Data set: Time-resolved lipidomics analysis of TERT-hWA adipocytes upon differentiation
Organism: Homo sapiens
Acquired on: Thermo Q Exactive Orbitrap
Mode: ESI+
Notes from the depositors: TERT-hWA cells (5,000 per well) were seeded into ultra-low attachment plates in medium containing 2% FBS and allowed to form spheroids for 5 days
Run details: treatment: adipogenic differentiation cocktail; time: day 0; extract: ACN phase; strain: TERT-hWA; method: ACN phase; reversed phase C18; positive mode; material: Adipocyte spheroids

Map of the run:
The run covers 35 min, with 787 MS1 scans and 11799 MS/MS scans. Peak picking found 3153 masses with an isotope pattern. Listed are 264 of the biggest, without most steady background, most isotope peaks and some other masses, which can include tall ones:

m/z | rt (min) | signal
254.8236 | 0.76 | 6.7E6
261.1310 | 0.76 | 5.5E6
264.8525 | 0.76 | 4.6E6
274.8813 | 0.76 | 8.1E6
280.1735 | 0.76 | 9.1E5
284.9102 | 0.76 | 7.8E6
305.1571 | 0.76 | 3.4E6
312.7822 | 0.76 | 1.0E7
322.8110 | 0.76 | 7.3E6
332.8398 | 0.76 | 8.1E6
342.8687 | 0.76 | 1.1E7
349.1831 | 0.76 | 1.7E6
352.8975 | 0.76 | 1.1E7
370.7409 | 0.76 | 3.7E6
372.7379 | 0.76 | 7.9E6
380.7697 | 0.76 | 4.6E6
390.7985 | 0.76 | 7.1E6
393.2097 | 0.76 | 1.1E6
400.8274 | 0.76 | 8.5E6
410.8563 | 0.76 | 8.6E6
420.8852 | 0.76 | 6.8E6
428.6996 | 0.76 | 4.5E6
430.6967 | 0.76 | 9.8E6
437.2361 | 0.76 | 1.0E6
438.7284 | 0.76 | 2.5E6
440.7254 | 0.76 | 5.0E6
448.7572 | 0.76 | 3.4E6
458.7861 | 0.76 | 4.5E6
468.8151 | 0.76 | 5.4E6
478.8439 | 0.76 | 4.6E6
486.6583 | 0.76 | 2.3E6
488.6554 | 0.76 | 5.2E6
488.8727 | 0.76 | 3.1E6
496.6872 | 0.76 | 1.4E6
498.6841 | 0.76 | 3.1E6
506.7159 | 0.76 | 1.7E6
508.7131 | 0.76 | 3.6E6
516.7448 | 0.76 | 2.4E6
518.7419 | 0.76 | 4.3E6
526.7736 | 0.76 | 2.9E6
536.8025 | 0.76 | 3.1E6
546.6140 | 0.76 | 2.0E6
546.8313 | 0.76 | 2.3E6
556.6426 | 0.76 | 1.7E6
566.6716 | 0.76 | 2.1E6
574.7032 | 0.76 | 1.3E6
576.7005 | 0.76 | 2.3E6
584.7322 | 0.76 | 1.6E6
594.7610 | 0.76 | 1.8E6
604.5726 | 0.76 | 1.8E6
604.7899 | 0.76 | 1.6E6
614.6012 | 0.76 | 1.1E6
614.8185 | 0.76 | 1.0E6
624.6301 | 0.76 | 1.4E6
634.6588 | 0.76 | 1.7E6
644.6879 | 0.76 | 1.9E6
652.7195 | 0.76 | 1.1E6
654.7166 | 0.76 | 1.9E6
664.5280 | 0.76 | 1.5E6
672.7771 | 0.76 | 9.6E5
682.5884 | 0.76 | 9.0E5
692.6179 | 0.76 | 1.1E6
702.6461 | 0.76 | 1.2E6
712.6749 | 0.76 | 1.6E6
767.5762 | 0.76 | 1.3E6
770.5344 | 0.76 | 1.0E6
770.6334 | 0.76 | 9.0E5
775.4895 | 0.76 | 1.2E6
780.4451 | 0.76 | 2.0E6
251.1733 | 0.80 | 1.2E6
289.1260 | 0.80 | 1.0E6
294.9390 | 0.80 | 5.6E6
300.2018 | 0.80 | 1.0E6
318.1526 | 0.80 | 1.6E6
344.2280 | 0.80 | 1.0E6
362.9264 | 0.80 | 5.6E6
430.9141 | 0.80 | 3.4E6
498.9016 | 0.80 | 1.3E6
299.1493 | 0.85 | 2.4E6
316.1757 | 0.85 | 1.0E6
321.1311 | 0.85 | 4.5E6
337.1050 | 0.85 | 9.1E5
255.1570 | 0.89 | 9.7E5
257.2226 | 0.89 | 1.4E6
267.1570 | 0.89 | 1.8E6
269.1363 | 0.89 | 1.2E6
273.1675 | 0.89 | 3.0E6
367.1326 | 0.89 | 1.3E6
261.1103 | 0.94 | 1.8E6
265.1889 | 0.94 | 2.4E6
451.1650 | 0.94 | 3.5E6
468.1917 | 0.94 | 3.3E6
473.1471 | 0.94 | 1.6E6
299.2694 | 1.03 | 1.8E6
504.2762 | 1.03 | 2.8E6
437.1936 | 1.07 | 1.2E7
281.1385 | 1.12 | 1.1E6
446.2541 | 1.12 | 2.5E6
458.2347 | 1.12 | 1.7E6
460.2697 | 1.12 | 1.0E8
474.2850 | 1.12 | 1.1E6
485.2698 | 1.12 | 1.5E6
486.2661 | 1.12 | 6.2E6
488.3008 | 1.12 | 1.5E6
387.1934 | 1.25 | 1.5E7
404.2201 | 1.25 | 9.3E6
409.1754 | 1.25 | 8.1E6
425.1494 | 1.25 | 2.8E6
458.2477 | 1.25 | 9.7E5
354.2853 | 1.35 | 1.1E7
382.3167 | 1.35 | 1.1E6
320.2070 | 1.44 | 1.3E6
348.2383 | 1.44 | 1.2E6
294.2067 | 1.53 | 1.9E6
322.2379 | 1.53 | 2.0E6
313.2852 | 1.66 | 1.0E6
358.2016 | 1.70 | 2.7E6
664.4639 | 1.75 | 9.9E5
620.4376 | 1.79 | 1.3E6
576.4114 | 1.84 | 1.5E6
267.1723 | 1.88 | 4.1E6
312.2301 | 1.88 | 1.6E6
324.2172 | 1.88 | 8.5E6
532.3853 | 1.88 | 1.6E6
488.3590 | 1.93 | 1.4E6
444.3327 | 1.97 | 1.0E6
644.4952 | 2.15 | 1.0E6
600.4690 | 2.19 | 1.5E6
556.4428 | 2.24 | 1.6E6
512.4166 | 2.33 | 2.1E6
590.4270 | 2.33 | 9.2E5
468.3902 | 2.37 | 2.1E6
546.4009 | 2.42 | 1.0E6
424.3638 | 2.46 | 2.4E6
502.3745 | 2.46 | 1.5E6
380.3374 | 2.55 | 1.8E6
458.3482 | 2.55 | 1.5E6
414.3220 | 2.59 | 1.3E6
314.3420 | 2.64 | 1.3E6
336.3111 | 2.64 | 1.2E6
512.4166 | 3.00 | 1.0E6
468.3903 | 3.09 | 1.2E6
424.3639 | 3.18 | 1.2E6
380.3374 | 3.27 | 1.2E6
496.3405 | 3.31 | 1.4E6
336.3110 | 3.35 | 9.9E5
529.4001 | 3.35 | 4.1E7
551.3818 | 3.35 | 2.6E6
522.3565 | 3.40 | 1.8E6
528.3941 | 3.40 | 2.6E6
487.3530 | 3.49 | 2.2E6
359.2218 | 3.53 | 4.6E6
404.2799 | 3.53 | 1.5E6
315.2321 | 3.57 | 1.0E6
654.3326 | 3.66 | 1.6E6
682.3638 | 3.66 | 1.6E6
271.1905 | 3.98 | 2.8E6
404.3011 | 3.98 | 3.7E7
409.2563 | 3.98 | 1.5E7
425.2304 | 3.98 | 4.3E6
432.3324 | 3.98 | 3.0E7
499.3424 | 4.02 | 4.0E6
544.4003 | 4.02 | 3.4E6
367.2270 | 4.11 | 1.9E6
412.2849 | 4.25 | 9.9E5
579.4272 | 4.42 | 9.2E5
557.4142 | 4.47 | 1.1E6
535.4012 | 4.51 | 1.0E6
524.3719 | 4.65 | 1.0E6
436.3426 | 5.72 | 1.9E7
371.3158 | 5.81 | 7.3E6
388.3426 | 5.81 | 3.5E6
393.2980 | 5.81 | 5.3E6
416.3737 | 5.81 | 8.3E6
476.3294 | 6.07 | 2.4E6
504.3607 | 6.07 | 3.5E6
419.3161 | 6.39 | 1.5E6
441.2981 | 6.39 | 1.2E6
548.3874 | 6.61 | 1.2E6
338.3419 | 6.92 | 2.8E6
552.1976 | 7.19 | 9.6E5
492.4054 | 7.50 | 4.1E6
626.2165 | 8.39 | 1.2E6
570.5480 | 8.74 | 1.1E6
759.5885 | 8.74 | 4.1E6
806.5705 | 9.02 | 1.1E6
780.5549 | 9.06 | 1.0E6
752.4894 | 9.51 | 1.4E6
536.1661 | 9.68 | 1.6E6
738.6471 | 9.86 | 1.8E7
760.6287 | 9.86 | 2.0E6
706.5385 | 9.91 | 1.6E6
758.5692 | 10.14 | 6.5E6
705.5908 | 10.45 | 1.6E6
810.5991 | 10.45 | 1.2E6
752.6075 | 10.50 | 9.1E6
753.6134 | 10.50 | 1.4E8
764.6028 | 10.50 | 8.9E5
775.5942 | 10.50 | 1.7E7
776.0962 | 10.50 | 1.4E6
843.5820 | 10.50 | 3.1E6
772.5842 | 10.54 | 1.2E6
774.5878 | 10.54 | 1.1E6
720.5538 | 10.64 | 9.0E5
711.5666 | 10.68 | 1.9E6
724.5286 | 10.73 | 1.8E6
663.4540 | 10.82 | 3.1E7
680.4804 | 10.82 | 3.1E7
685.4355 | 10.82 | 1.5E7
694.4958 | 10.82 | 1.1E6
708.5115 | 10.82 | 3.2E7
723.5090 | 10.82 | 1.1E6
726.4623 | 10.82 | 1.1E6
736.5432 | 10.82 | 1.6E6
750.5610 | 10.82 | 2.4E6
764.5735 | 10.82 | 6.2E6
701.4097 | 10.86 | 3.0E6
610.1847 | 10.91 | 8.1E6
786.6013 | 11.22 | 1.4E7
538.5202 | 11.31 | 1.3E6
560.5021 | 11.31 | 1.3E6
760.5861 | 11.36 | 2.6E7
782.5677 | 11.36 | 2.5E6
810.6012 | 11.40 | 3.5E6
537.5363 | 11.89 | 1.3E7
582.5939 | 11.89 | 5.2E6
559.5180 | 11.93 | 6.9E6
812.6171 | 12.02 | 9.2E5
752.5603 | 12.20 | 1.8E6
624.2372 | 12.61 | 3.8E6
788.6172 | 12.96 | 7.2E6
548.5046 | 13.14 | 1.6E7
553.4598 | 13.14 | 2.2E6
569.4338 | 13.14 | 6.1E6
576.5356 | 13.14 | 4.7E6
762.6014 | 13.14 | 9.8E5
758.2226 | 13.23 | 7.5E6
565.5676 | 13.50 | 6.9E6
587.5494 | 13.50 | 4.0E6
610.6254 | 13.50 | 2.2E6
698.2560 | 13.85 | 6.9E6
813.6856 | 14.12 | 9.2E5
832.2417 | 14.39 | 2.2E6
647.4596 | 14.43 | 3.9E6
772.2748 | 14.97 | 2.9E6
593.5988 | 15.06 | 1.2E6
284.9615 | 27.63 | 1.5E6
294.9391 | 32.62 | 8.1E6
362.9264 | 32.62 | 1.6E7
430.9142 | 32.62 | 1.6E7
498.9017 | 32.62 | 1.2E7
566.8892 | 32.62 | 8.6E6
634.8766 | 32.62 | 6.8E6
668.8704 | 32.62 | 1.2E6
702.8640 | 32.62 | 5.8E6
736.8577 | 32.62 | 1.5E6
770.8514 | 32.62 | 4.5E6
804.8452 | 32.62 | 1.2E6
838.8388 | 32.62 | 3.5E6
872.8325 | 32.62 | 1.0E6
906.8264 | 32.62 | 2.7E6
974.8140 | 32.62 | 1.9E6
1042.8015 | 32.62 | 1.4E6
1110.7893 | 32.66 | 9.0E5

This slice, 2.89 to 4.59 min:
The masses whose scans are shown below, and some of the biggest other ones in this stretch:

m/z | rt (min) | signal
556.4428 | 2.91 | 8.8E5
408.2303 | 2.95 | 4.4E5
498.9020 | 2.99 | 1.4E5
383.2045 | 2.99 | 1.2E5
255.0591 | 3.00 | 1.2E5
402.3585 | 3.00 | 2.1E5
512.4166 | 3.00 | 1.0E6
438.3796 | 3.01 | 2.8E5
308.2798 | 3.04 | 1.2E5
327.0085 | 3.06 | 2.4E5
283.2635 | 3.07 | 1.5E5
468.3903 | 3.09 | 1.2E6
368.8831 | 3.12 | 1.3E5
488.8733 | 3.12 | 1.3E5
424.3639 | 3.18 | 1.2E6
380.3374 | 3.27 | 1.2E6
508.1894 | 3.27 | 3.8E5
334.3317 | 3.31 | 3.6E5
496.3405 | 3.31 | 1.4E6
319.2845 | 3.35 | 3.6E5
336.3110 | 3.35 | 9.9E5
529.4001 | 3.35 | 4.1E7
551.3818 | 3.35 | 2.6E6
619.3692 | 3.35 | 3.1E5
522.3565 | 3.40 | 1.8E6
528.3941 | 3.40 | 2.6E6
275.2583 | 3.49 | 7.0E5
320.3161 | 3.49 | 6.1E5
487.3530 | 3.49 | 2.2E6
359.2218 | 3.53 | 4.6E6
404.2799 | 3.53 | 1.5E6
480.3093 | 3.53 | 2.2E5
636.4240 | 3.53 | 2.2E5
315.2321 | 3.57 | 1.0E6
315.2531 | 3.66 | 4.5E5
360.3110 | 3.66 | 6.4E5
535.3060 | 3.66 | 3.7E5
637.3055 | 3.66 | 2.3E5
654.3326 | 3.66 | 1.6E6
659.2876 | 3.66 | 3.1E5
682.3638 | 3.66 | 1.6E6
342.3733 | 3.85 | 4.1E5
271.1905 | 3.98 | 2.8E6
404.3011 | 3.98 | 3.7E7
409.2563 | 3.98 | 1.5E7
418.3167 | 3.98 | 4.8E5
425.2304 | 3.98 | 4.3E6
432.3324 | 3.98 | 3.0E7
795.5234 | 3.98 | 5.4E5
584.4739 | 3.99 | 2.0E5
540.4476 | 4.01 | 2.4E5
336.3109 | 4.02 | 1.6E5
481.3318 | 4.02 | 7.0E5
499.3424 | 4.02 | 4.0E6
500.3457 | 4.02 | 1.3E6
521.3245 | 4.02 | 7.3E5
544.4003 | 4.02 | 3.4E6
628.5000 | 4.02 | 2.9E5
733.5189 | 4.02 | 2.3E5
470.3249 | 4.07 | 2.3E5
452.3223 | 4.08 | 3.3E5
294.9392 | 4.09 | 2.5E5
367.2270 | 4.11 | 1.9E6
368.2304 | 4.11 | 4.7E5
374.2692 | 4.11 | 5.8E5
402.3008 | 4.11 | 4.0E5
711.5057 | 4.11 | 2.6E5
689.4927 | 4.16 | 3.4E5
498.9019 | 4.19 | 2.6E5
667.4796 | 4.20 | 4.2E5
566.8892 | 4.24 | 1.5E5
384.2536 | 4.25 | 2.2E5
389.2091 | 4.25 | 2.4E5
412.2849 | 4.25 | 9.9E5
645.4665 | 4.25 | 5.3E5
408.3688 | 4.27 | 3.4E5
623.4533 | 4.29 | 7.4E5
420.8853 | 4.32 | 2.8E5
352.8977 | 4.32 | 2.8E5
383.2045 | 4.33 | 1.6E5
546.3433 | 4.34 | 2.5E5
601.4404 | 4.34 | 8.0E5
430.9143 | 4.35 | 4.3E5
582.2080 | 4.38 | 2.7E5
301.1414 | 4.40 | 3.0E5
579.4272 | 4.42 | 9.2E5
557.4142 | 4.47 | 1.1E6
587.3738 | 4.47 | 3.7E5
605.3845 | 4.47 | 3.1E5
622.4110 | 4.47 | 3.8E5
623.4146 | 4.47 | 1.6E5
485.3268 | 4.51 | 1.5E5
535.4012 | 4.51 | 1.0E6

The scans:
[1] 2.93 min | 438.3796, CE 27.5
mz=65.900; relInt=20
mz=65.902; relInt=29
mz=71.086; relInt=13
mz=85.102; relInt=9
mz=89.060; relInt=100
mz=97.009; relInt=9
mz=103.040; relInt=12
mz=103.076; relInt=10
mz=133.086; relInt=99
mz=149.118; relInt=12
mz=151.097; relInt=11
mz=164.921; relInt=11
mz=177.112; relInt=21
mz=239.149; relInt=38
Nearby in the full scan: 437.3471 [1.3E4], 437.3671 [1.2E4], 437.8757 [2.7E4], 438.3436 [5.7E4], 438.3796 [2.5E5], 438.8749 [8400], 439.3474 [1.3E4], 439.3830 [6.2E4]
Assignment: C23H52NO6+; most likely C23H48O6 as [M+NH4]+. No structure assigned. Confidence 0.89. Likely class: Organooxygen compounds.
Annotated peaks: 71.086 C5H11+ | 85.102 C6H13+ | 103.040 C4H7O3+ | 103.076 C5H11O2+ | 149.118 C7H17O3+ | 151.097 C6H15O4+ | 239.149 C10H23O6+

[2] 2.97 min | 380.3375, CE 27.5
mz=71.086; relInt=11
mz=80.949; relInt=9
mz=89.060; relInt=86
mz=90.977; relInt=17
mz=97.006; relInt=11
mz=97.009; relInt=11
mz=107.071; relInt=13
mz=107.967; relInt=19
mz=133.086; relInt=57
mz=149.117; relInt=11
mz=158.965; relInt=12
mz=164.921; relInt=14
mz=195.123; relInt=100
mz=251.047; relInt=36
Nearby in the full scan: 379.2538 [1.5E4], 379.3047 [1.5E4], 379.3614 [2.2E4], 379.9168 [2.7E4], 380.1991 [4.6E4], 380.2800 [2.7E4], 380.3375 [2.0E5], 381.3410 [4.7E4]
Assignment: [M+NH4]+ of C20H42O5; a weak lead is 3,6,9,12-Tetraoxatetracosan-1-ol, CCCCCCCCCCCCOCCOCCOCCOCCO or something close to it. Confidence 0.58. Likely class: Organooxygen compounds.
Annotated peaks: 71.086 C5H11+ | 107.071 C4H11O3+ | 149.117 C7H17O3+ | 195.123 C8H19O5+

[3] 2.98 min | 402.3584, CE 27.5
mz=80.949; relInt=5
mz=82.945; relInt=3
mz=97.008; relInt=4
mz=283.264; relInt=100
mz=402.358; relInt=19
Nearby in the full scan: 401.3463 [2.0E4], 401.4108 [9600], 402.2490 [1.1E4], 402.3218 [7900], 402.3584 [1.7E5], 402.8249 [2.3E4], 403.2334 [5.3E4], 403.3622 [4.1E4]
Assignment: Tentative composition C23H48NO4+. A better scan would help confirm this. Confidence 0.88.
Annotated peaks: 283.264 C18H35O2+ | 402.358 C23H48NO4+ precursor

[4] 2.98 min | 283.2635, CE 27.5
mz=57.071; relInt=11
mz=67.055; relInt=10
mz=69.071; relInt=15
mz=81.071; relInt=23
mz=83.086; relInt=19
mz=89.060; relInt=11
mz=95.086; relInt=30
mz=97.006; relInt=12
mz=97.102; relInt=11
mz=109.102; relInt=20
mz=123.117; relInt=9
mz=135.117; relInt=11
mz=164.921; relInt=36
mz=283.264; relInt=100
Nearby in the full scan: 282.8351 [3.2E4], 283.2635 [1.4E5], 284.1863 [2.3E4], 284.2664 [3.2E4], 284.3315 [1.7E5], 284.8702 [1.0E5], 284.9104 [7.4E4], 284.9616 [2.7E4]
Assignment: C18H35O2+; most likely C18H34O2 as [M+H]+. No structure assigned. Confidence 0.77.
Annotated peaks: 57.071 C4H9+ | 67.055 C5H7+ | 69.071 C5H9+ | 81.071 C6H9+ | 83.086 C6H11+ | 95.086 C7H11+ | 97.102 C7H13+ | 109.102 C8H13+ | 123.117 C9H15+ | 135.117 C10H15+ | 283.264 C18H35O2+ precursor

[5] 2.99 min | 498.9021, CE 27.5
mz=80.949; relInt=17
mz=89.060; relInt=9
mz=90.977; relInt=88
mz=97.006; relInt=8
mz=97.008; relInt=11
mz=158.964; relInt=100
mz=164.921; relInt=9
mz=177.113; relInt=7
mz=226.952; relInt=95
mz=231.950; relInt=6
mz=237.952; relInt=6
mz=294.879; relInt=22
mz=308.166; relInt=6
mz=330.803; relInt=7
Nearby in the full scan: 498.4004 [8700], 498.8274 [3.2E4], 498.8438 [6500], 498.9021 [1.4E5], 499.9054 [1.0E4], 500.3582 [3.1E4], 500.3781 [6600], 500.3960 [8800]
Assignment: Likely salt cluster ion. Confidence 0.96.

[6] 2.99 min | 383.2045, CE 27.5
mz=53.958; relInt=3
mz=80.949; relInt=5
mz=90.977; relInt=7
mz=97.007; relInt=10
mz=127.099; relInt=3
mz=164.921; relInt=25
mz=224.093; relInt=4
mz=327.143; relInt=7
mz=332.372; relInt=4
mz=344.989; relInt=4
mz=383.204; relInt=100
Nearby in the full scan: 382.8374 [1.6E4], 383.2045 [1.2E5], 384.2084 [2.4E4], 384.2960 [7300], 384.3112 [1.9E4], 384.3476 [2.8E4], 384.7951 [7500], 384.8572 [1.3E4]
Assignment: Tentative composition C18H32NaO7+. A better scan would help confirm this.

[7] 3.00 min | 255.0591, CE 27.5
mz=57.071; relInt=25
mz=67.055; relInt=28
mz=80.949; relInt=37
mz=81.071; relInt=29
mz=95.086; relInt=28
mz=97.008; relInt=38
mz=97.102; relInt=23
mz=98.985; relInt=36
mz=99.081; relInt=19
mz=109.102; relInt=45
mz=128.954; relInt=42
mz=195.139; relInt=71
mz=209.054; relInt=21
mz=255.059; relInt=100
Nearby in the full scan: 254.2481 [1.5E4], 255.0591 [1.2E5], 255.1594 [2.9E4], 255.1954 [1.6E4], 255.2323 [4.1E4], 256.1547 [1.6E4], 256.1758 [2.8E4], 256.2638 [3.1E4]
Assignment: Mass differences fit CH2O2 to 209.054.

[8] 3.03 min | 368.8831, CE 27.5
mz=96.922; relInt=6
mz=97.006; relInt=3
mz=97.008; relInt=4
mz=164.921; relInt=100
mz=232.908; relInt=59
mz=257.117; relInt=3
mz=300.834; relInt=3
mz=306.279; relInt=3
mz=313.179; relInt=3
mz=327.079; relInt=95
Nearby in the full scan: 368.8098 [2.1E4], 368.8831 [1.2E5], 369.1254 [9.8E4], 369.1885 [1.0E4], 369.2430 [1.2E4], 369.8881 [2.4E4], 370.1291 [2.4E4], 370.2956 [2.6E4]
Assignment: Likely inorganic or metal-containing ion. Confidence 0.80. The spectrum may be mixed.

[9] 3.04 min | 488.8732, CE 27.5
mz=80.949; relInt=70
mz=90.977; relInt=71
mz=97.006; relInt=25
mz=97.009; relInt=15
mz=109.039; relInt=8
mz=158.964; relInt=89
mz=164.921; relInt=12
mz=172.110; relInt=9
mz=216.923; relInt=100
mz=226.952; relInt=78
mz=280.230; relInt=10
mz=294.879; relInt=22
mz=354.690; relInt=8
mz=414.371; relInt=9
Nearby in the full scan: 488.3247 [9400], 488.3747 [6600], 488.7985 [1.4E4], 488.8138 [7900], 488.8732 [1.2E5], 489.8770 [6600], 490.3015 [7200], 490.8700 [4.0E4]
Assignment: Likely inorganic or metal-containing ion. Confidence 0.80.

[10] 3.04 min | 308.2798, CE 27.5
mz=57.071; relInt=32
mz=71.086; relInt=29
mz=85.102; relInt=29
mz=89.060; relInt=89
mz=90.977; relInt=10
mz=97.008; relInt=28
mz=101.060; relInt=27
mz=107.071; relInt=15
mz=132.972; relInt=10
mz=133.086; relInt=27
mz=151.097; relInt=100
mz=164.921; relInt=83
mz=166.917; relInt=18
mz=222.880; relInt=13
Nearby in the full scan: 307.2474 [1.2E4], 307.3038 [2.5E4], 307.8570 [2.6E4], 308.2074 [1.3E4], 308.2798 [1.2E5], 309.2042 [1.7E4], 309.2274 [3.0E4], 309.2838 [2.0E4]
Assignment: C16H38NO4+; most likely C16H34O4 as [M+NH4]+. No structure assigned. Confidence 0.85. Likely class: Organooxygen compounds.
Candidates for C16H34O4 [M+NH4]+, with the chance of each: 2-[2-(2-decoxyethoxy)ethoxy]ethanol, CCCCCCCCCCOCCOCCOCCO (0.22) | 2-[2-(2-decan-2-yloxyethoxy)ethoxy]ethanol, CCCCCCCCC(C)OCCOCCOCCO (0.16) | 2-[2-[2-(3-methylnonoxy)ethoxy]ethoxy]ethanol, CCCCCCC(C)CCOCCOCCOCCO (0.03) | 2-[2-(2-decan-3-yloxyethoxy)ethoxy]ethanol, CCCCCCCC(CC)OCCOCCOCCO (0.03) | not listed (0.56)
Annotated peaks: 57.071 C4H9+ | 71.086 C5H11+ | 85.102 C6H13+ | 101.060 C5H9O2+ | 107.071 C4H11O3+ | 151.097 C6H15O4+

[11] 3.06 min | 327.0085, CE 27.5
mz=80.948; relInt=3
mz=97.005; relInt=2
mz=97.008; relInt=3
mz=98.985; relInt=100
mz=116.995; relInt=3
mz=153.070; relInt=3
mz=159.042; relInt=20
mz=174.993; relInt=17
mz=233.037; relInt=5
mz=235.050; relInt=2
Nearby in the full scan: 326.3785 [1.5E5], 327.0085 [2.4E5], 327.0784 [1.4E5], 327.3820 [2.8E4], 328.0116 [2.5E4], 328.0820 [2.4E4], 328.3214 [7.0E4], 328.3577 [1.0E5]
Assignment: Tentative composition C9H19Cl3O4P+.

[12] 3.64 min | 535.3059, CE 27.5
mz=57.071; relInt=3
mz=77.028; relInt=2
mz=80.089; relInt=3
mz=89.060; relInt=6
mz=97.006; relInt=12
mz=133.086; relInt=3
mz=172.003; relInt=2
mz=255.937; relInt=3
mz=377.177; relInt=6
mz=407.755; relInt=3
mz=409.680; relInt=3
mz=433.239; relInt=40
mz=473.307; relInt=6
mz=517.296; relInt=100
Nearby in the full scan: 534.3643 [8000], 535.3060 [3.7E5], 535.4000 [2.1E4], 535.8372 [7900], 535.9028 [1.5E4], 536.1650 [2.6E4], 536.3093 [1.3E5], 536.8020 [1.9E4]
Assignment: The ion is best explained as C33H43O6+.
Annotated peaks: 377.177 C24H25O4+ | 433.239 C28H33O4+ | 473.307 C32H41O3+ | 517.296 C33H41O5+

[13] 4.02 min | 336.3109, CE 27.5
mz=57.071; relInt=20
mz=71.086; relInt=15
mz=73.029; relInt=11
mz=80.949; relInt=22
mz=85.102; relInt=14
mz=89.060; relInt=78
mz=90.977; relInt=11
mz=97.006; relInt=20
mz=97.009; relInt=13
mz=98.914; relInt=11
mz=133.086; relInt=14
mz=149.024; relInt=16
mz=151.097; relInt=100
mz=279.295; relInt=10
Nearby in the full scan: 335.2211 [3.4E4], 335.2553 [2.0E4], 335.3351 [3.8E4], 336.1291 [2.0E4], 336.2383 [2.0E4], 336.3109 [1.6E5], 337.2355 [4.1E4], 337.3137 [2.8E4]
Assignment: Likely Triethylene Glycol Monododecyl Ether, CCCCCCCCCCCCOCCOCCOCCO or a close isomer (C18H38O4, [M+NH4]+). Confidence 0.74. Likely class: Organooxygen compounds.
Annotated peaks: 57.071 C4H9+ | 71.086 C5H11+ | 73.029 C3H5O2+ | 85.102 C6H13+ | 151.097 C6H15O4+

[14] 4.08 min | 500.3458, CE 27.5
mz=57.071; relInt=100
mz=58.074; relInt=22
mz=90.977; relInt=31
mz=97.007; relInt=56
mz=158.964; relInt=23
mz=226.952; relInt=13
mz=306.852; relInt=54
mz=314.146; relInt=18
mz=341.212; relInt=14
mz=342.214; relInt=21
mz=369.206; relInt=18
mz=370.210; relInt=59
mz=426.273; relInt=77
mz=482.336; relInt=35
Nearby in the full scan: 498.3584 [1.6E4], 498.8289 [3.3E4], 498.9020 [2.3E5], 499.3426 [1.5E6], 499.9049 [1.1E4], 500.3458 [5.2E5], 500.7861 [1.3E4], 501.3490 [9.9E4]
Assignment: The ion is C31H47O5+. The selected precursor is its M+1 isotope peak.

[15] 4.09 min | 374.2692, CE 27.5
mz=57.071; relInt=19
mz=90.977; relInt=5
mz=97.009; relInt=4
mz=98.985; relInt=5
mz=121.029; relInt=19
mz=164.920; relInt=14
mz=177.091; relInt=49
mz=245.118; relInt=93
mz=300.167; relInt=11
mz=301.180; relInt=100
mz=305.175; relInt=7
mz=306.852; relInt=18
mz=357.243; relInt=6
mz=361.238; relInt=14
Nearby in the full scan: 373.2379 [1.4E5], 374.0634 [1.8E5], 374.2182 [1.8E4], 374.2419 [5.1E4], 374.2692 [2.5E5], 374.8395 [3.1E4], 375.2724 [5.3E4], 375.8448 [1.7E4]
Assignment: C23H36NO3+; most likely C23H32O3 as [M+NH4]+. No structure assigned. Confidence 0.71. The spectrum may be mixed.
Annotated peaks: 57.071 C4H9+ | 121.029 C7H5O2+ | 177.091 C11H13O2+ | 245.118 C15H17O3+ | 301.180 C19H25O3+ | 357.243 C23H33O3+

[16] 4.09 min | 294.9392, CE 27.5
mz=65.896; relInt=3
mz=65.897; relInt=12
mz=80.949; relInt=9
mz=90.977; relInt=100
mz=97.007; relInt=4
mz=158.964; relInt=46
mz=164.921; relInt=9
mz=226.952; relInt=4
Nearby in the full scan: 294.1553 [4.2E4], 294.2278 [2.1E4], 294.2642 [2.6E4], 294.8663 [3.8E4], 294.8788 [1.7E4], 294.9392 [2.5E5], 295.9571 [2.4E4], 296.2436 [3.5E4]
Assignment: Likely salt cluster ion. Confidence 0.80.

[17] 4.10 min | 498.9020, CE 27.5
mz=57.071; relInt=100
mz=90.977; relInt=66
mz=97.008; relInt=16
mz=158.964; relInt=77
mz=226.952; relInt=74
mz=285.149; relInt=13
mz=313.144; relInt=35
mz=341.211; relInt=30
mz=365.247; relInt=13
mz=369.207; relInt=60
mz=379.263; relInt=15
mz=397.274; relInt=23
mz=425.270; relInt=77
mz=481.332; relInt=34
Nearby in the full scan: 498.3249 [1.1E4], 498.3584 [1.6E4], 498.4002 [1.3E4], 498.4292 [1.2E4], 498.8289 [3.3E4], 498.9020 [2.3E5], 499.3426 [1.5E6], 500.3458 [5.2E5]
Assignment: Likely salt cluster ion. A better scan would help confirm this. Confidence 0.78. The spectrum may be mixed.

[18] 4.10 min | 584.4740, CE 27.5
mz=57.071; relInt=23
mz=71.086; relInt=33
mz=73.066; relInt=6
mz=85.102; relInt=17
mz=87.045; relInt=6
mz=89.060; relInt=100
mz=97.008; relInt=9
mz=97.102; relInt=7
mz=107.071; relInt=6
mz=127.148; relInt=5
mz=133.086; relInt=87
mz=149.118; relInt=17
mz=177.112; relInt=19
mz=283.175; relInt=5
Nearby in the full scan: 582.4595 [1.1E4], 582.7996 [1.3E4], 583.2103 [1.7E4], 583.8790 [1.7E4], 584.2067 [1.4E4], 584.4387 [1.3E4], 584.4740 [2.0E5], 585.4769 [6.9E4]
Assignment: [M+NH4]+ of C30H62O9; a weak lead is CCCCCCCCCCCCCCOCCOCCOCCOCCOCCOCCOCCOCCO or something close to it. Confidence 0.59. Likely class: Organooxygen compounds.
Annotated peaks: 57.071 C4H9+ | 71.086 C5H11+ | 73.066 C4H9O+ | 85.102 C6H13+ | 87.045 C4H7O2+ | 89.060 C4H9O2+ | 97.102 C7H13+ | 107.071 C4H11O3+ | 127.148 C9H19+ | 133.086 C6H13O3+ | 149.118 C7H17O3+ | 177.112 C8H17O4+

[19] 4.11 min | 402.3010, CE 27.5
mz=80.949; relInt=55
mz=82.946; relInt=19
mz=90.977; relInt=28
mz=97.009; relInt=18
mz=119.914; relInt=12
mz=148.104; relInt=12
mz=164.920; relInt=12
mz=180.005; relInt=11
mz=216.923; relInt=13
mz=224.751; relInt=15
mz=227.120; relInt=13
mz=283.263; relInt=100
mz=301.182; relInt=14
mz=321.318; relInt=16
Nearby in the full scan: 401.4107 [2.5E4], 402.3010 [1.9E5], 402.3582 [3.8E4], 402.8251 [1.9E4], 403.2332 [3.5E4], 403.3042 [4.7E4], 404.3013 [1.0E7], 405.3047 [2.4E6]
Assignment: Tentative composition C25H40NO3+. Much of the strong signal is not assigned to this ion.

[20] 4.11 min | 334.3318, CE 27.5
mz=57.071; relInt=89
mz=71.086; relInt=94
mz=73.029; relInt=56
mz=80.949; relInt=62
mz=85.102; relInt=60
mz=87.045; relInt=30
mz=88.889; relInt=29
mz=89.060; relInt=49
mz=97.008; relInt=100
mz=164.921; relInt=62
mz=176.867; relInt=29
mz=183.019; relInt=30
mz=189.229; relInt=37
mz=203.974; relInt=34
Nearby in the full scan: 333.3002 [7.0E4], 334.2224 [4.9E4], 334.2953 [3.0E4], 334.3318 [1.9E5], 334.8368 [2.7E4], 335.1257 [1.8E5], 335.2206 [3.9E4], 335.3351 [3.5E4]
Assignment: Tentative composition C19H44NO3+.

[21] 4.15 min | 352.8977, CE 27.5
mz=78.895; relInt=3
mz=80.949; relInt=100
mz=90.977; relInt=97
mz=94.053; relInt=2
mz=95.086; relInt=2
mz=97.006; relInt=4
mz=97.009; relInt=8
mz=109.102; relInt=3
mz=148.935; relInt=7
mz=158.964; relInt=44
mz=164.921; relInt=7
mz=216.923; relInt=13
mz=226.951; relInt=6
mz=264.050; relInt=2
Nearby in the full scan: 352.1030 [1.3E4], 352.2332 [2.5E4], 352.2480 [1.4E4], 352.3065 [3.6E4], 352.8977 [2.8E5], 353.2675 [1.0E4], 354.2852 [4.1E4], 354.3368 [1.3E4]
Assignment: Likely inorganic or metal-containing ion. Confidence 0.80.

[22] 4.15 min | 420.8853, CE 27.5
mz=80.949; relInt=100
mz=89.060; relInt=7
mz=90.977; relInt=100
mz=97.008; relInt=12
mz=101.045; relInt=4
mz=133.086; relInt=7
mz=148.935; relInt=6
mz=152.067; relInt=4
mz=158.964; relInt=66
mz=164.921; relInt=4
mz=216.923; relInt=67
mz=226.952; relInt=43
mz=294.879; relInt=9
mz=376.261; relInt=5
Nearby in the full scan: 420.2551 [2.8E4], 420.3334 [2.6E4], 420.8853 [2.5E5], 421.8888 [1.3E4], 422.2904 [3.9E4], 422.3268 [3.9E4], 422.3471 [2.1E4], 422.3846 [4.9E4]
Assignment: Likely inorganic or metal-containing ion. Confidence 0.80.

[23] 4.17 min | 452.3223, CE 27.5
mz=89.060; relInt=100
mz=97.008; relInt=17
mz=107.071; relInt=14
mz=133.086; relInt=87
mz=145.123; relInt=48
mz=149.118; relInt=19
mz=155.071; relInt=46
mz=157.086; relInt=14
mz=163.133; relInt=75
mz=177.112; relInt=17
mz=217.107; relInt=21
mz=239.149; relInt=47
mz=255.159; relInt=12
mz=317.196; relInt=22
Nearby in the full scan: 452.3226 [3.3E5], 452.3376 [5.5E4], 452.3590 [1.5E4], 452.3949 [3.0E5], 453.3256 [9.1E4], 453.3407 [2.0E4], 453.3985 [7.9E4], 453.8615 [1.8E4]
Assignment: Likely Bis[2-(2-butoxyethoxy)ethyl] hexandioate, CCCCOCCOCCOC(=O)CCCCC(=O)OCCOCCOCCCC (C22H42O8, [M+NH4]+). Confidence 0.71. The spectrum may be mixed.
Candidates for C22H42O8 [M+NH4]+, with the chance of each: Bis[2-(2-butoxyethoxy)ethyl] hexandioate, CCCCOCCOCCOC(=O)CCCCC(=O)OCCOCCOCCCC (0.71) | not listed (0.29)
Annotated peaks: 89.060 C4H9O2+ | 107.071 C4H11O3+ | 133.086 C6H13O3+ | 145.123 C8H17O2+ (*CCOCCOCCCC) | 149.118 C7H17O3+ | 155.071 C8H11O3+ | 157.086 C8H13O3+ | 163.133 C8H19O3+ (*OCCOCCOCCCC) | 177.112 C8H17O4+ | 217.107 C10H17O5+ | 239.149 C10H23O6+

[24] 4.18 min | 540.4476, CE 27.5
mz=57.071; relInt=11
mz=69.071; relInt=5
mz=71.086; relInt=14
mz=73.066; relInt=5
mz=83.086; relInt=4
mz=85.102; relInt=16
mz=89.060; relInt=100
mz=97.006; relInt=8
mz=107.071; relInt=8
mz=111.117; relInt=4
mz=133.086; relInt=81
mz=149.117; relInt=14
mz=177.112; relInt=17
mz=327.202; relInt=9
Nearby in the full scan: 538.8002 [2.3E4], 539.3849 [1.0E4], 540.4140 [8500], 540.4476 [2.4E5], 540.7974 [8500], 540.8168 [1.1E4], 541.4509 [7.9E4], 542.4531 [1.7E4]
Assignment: [M+NH4]+ of C28H58O8; a weak lead is CCCCCCCCCCCCCCOCCOCCOCCOCCOCCOCCOCCO or something close to it. Confidence 0.57. Likely class: Organooxygen compounds.
Annotated peaks: 57.071 C4H9+ | 69.071 C5H9+ | 71.086 C5H11+ | 73.066 C4H9O+ | 85.102 C6H13+ | 107.071 C4H11O3+ | 149.117 C7H17O3+ | 327.202 C14H31O8+

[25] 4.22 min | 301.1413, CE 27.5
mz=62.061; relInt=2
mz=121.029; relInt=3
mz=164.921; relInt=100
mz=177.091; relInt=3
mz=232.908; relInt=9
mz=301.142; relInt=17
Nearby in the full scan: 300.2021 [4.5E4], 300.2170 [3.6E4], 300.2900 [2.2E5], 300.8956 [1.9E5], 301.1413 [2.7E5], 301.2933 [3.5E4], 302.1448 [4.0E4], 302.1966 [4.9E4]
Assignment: The ion is C16H22NaO4+. This ion alone may not settle the call. Much of the strong signal is not assigned to this ion. The spectrum may be mixed.

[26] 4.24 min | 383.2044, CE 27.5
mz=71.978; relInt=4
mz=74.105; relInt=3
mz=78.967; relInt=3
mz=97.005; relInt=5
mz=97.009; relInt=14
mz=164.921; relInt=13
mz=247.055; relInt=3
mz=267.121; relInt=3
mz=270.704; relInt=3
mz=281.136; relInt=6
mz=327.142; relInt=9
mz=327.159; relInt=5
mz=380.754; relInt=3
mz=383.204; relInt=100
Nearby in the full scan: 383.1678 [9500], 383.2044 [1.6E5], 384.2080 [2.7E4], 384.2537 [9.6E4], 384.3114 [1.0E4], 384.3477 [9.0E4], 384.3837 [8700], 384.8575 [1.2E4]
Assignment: Tentative composition C18H32NaO7+.

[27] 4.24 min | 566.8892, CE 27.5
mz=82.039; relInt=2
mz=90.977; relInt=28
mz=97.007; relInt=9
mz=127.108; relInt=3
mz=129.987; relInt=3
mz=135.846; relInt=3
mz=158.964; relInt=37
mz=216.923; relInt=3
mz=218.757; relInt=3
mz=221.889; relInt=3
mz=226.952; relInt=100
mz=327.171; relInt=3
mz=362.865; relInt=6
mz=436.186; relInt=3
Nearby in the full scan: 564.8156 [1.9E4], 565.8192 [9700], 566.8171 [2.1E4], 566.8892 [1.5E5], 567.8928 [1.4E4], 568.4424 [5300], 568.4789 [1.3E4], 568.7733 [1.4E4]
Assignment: Likely salt cluster ion. Confidence 0.80.

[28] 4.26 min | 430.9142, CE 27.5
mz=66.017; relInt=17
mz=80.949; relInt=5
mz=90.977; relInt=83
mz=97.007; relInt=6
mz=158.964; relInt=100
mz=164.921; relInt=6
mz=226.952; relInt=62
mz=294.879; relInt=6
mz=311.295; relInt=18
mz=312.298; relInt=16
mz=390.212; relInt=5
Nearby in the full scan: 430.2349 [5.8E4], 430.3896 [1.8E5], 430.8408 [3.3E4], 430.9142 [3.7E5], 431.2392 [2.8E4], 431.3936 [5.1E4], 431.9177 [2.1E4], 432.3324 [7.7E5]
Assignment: Likely salt cluster ion. Confidence 0.84.

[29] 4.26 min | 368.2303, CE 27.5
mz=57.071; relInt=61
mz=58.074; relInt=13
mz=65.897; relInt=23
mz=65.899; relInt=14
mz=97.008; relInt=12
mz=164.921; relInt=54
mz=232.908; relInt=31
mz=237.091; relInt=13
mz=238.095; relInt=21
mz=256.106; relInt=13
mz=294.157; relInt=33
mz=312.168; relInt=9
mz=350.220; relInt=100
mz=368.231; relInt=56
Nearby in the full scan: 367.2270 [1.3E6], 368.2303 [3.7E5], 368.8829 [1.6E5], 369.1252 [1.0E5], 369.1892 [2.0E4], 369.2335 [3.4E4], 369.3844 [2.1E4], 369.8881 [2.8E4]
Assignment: Tentative composition C24H31O3+. The selected precursor is its M+1 isotope peak.

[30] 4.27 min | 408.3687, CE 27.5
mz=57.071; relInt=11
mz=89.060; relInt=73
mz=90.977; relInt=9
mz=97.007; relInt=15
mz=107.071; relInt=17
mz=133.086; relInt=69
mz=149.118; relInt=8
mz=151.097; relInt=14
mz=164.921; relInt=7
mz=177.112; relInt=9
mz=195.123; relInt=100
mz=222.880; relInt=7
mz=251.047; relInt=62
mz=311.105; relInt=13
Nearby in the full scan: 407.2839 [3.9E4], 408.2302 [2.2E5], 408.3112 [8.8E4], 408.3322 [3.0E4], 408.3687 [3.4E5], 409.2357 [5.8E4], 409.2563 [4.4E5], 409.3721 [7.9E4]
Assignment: Tentative composition C22H50NO5+. Confidence 0.64. The spectrum may be mixed.
Candidates for C22H46O5 [M+NH4]+, with the chance of each: 2-[2-[2-(2-tetradecoxyethoxy)ethoxy]ethoxy]ethanol, CCCCCCCCCCCCCCOCCOCCOCCOCCO (0.39) | CCCCCCCCCCCCC(C)OCCOCCOCCOCCO (in silico) (0.03) | not listed (0.58)
Annotated peaks: 57.071 C4H9+ | 107.071 C4H11O3+ | 149.118 C7H17O3+ | 151.097 C6H15O4+ | 195.123 C8H19O5+

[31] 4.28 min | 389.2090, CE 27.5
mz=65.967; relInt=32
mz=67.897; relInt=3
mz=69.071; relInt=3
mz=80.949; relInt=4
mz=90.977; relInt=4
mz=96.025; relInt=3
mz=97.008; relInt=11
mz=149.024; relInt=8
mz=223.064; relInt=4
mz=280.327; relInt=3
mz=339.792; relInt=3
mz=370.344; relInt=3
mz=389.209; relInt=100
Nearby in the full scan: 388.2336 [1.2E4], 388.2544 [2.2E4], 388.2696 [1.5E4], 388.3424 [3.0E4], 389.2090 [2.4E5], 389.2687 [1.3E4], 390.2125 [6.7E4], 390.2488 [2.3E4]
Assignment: Tentative composition C24H30NaO3+. This ion alone may not settle the call.

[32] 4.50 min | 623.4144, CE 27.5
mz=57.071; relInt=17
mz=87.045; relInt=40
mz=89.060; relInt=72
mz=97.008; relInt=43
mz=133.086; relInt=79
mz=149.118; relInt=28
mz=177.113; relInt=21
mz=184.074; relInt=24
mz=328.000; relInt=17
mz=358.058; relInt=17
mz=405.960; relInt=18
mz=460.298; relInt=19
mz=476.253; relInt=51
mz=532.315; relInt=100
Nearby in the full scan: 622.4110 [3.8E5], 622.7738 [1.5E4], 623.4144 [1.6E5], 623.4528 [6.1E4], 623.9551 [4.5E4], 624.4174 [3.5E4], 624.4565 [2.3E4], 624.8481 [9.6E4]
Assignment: Fragments with one fitting formula: 149.118 C7H17O3+, 133.086 C6H13O3+, 87.045 C4H7O2+. Commonly read as 133.086 (polyethylene glycol unit), though other structures fit.

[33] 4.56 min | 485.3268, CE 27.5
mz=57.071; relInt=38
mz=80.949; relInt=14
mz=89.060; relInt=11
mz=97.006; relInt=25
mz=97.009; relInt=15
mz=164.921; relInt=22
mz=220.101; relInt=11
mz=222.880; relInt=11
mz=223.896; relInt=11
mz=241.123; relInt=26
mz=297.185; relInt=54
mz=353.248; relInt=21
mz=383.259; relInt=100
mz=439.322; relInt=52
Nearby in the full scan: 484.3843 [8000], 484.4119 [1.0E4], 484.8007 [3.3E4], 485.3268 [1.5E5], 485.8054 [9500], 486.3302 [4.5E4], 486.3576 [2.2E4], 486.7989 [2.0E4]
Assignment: C30H45O5+; most likely C30H44O5 as [M+H]+. No structure assigned. Confidence 0.91. Likely class: Benzene and substituted derivatives.
Annotated peaks: 57.071 C4H9+ | 241.123 C16H17O2+ | 297.185 C20H25O2+ | 353.248 C24H33O2+ | 383.259 C25H35O3+ | 439.322 C29H43O3+

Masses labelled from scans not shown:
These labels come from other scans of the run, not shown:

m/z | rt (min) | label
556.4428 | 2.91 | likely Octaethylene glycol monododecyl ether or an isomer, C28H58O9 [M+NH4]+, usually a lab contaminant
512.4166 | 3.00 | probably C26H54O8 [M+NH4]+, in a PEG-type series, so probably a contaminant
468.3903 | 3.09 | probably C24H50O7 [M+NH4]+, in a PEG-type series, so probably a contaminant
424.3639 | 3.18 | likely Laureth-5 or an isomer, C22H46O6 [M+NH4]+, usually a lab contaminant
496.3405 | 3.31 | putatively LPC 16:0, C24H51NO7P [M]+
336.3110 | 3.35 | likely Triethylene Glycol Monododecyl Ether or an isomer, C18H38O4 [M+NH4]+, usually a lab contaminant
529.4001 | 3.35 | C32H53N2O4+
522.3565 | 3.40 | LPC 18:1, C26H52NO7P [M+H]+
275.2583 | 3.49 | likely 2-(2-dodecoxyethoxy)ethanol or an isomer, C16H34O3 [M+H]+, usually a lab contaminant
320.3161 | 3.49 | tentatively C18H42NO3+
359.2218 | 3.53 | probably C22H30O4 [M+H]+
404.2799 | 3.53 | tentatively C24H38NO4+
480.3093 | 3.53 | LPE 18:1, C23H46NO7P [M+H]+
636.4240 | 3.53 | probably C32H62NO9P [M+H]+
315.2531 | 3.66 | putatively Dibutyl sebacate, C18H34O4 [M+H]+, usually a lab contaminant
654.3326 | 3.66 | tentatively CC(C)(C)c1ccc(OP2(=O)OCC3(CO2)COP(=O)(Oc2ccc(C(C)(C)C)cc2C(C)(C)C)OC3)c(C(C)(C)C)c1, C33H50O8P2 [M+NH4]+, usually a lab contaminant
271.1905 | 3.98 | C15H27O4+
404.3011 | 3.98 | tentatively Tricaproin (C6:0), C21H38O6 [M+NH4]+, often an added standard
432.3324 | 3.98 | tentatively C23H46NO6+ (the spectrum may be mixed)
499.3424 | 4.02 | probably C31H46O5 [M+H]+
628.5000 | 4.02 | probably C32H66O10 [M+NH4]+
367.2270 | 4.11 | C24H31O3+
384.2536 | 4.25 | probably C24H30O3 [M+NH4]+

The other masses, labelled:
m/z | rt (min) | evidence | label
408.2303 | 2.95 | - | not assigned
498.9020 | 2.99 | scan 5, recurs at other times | probably a salt cluster ion (perhaps background, or a peak's tail)
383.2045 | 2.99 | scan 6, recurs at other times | tentatively C18H32NaO7+ (perhaps background, or a peak's tail)
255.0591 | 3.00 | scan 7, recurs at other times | not assigned (perhaps background, or a peak's tail)
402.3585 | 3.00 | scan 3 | tentatively C23H48NO4+
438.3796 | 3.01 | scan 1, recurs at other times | probably C23H48O6 [M+NH4]+ (perhaps background, or a peak's tail)
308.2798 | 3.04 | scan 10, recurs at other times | probably C16H34O4 [M+NH4]+ (perhaps background, or a peak's tail)
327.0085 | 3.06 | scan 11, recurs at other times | tentatively C9H19Cl3O4P+ (perhaps background, or a peak's tail)
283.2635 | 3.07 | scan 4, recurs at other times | probably C18H34O2 [M+H]+ (perhaps background, or a peak's tail)
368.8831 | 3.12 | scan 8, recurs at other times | probably an inorganic or metal-containing ion (perhaps background, or a peak's tail)
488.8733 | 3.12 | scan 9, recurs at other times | probably an inorganic or metal-containing ion (perhaps background, or a peak's tail)
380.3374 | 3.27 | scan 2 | tentatively 3,6,9,12-Tetraoxatetracosan-1-ol or an isomer, C20H42O5 [M+NH4]+, usually a lab contaminant
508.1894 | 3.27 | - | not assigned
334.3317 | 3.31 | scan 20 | tentatively C19H44NO3+
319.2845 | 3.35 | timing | probably [M+H]+ of the molecule that gives 336.3110 (likely Triethylene Glycol Monododecyl Ether or an isomer), usually a lab contaminant
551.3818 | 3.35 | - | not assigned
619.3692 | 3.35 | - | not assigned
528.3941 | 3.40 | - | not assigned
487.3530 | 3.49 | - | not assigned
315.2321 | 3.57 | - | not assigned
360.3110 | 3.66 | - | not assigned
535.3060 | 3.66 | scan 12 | C33H43O6+
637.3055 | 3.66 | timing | probably [M+H]+ of the molecule that gives 654.3326 (C33H50O8P2), usually a lab contaminant
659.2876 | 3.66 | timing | probably [M+Na]+ of the molecule that gives 654.3326 (C33H50O8P2), usually a lab contaminant
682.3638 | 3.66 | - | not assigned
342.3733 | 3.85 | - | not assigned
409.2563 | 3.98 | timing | probably [M+Na]+ of the molecule that gives 404.3011 (tentatively Tricaproin (C6:0)), often an added standard
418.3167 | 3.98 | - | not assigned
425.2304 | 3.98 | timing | probably [M+K]+ of the molecule that gives 404.3011 (tentatively Tricaproin (C6:0)), often an added standard
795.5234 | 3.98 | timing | probably [2M+Na]+ of the molecule that gives 404.3011 (tentatively Tricaproin (C6:0)), often an added standard
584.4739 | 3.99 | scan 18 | tentatively CCCCCCCCCCCCCCOCCOCCOCCOCCOCCOCCOCCOCCO or an isomer, C30H62O9 [M+NH4]+, usually a lab contaminant
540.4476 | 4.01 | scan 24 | tentatively CCCCCCCCCCCCCCOCCOCCOCCOCCOCCOCCOCCO or an isomer, C28H58O8 [M+NH4]+, usually a lab contaminant
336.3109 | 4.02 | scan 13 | likely Triethylene Glycol Monododecyl Ether or an isomer, C18H38O4 [M+NH4]+, usually a lab contaminant
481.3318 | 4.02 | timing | probably [M+H-H2O]+ of the molecule that gives 499.3424 (C31H46O5)
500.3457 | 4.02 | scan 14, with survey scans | probably an isotope peak of 499.3424
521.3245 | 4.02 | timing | probably [M+Na]+ of the molecule that gives 499.3424 (C31H46O5)
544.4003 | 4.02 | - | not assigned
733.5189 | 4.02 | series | probably a PEG-type polymer or detergent, one of a series with steps of C2H4O
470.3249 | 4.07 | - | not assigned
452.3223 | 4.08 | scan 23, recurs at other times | likely Bis[2-(2-butoxyethoxy)ethyl] hexandioate, C22H42O8 [M+NH4]+ (the spectrum may be mixed), usually a lab contaminant (perhaps background, or a peak's tail)
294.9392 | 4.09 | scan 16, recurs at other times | probably a salt cluster ion (perhaps background, or a peak's tail)
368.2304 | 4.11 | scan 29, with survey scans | probably an isotope peak of 367.2270
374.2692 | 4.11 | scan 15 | probably C23H32O3 [M+NH4]+ (the spectrum may be mixed)
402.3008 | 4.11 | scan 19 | tentatively C25H40NO3+ (the spectrum may be mixed)
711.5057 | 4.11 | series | probably a PEG-type polymer or detergent, one of a series with steps of C2H4O
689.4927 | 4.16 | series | probably a PEG-type polymer or detergent, one of a series with steps of C2H4O
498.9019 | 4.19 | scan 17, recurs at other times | probably a salt cluster ion (perhaps background, or a peak's tail)
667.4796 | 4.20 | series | probably a PEG-type polymer or detergent, one of a series with steps of C2H4O
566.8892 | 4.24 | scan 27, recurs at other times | probably a salt cluster ion (perhaps background, or a peak's tail)
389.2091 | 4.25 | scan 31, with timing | probably [M+Na]+ of the molecule that gives 384.2536 (C24H30O3)
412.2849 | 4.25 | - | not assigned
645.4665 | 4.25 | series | probably a PEG-type polymer or detergent, one of a series with steps of C2H4O
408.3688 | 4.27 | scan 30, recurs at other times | tentatively C22H50NO5+ (the spectrum may be mixed) (perhaps background, or a peak's tail)
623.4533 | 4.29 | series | probably a PEG-type polymer or detergent, one of a series with steps of C2H4O
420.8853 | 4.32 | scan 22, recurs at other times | probably an inorganic or metal-containing ion (perhaps background, or a peak's tail)
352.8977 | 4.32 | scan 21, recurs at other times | probably an inorganic or metal-containing ion (perhaps background, or a peak's tail)
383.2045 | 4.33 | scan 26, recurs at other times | tentatively C18H32NaO7+ (perhaps background, or a peak's tail)
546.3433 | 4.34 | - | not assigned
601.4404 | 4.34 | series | probably a PEG-type polymer or detergent, one of a series with steps of C2H4O
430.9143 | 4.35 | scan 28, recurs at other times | probably a salt cluster ion (perhaps background, or a peak's tail)
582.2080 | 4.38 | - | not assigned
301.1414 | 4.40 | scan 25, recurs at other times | probably C16H22NaO4+ (the spectrum may be mixed) (perhaps background, or a peak's tail)
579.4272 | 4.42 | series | probably a PEG-type polymer or detergent, one of a series with steps of C2H4O
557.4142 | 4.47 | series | probably a PEG-type polymer or detergent, one of a series with steps of C2H4O
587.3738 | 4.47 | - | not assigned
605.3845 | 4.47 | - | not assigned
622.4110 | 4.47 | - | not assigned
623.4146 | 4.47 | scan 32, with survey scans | probably an isotope peak of 622.4110
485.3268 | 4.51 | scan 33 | probably C30H44O5 [M+H]+
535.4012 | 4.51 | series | probably a PEG-type polymer or detergent, one of a series with steps of C2H4O

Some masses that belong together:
- At 3.35 min, 2 masses probably come from one molecule, likely Triethylene Glycol Monododecyl Ether or an isomer (C18H38O4), usually a lab contaminant: 336.3110 [M+NH4]+ and 319.2845 [M+H]+.
- At 3.66 min, 3 masses probably come from one molecule, tentatively CC(C)(C)c1ccc(OP2(=O)OCC3(CO2)COP(=O)(Oc2ccc(C(C)(C)C)cc2C(C)(C)C)OC3)c(C(C)(C)C)c1 (C33H50O8P2), usually a lab contaminant: 654.3326 [M+NH4]+, 637.3055 [M+H]+ and 659.2876 [M+Na]+.
- At 3.98 min, 4 masses probably come from one molecule, tentatively Tricaproin (C6:0) (C21H38O6), often an added standard: 404.3011 [M+NH4]+, 409.2563 [M+Na]+, 425.2304 [M+K]+ and 795.5234 [2M+Na]+.
- At 4.02 min, 3 masses probably come from one molecule, C31H46O5: 499.3424 [M+H]+, 521.3245 [M+Na]+ and 481.3318 [M+H-H2O]+.
- At 4.25 min, 2 masses probably come from one molecule, C24H30O3: 384.2536 [M+NH4]+ and 389.2091 [M+Na]+.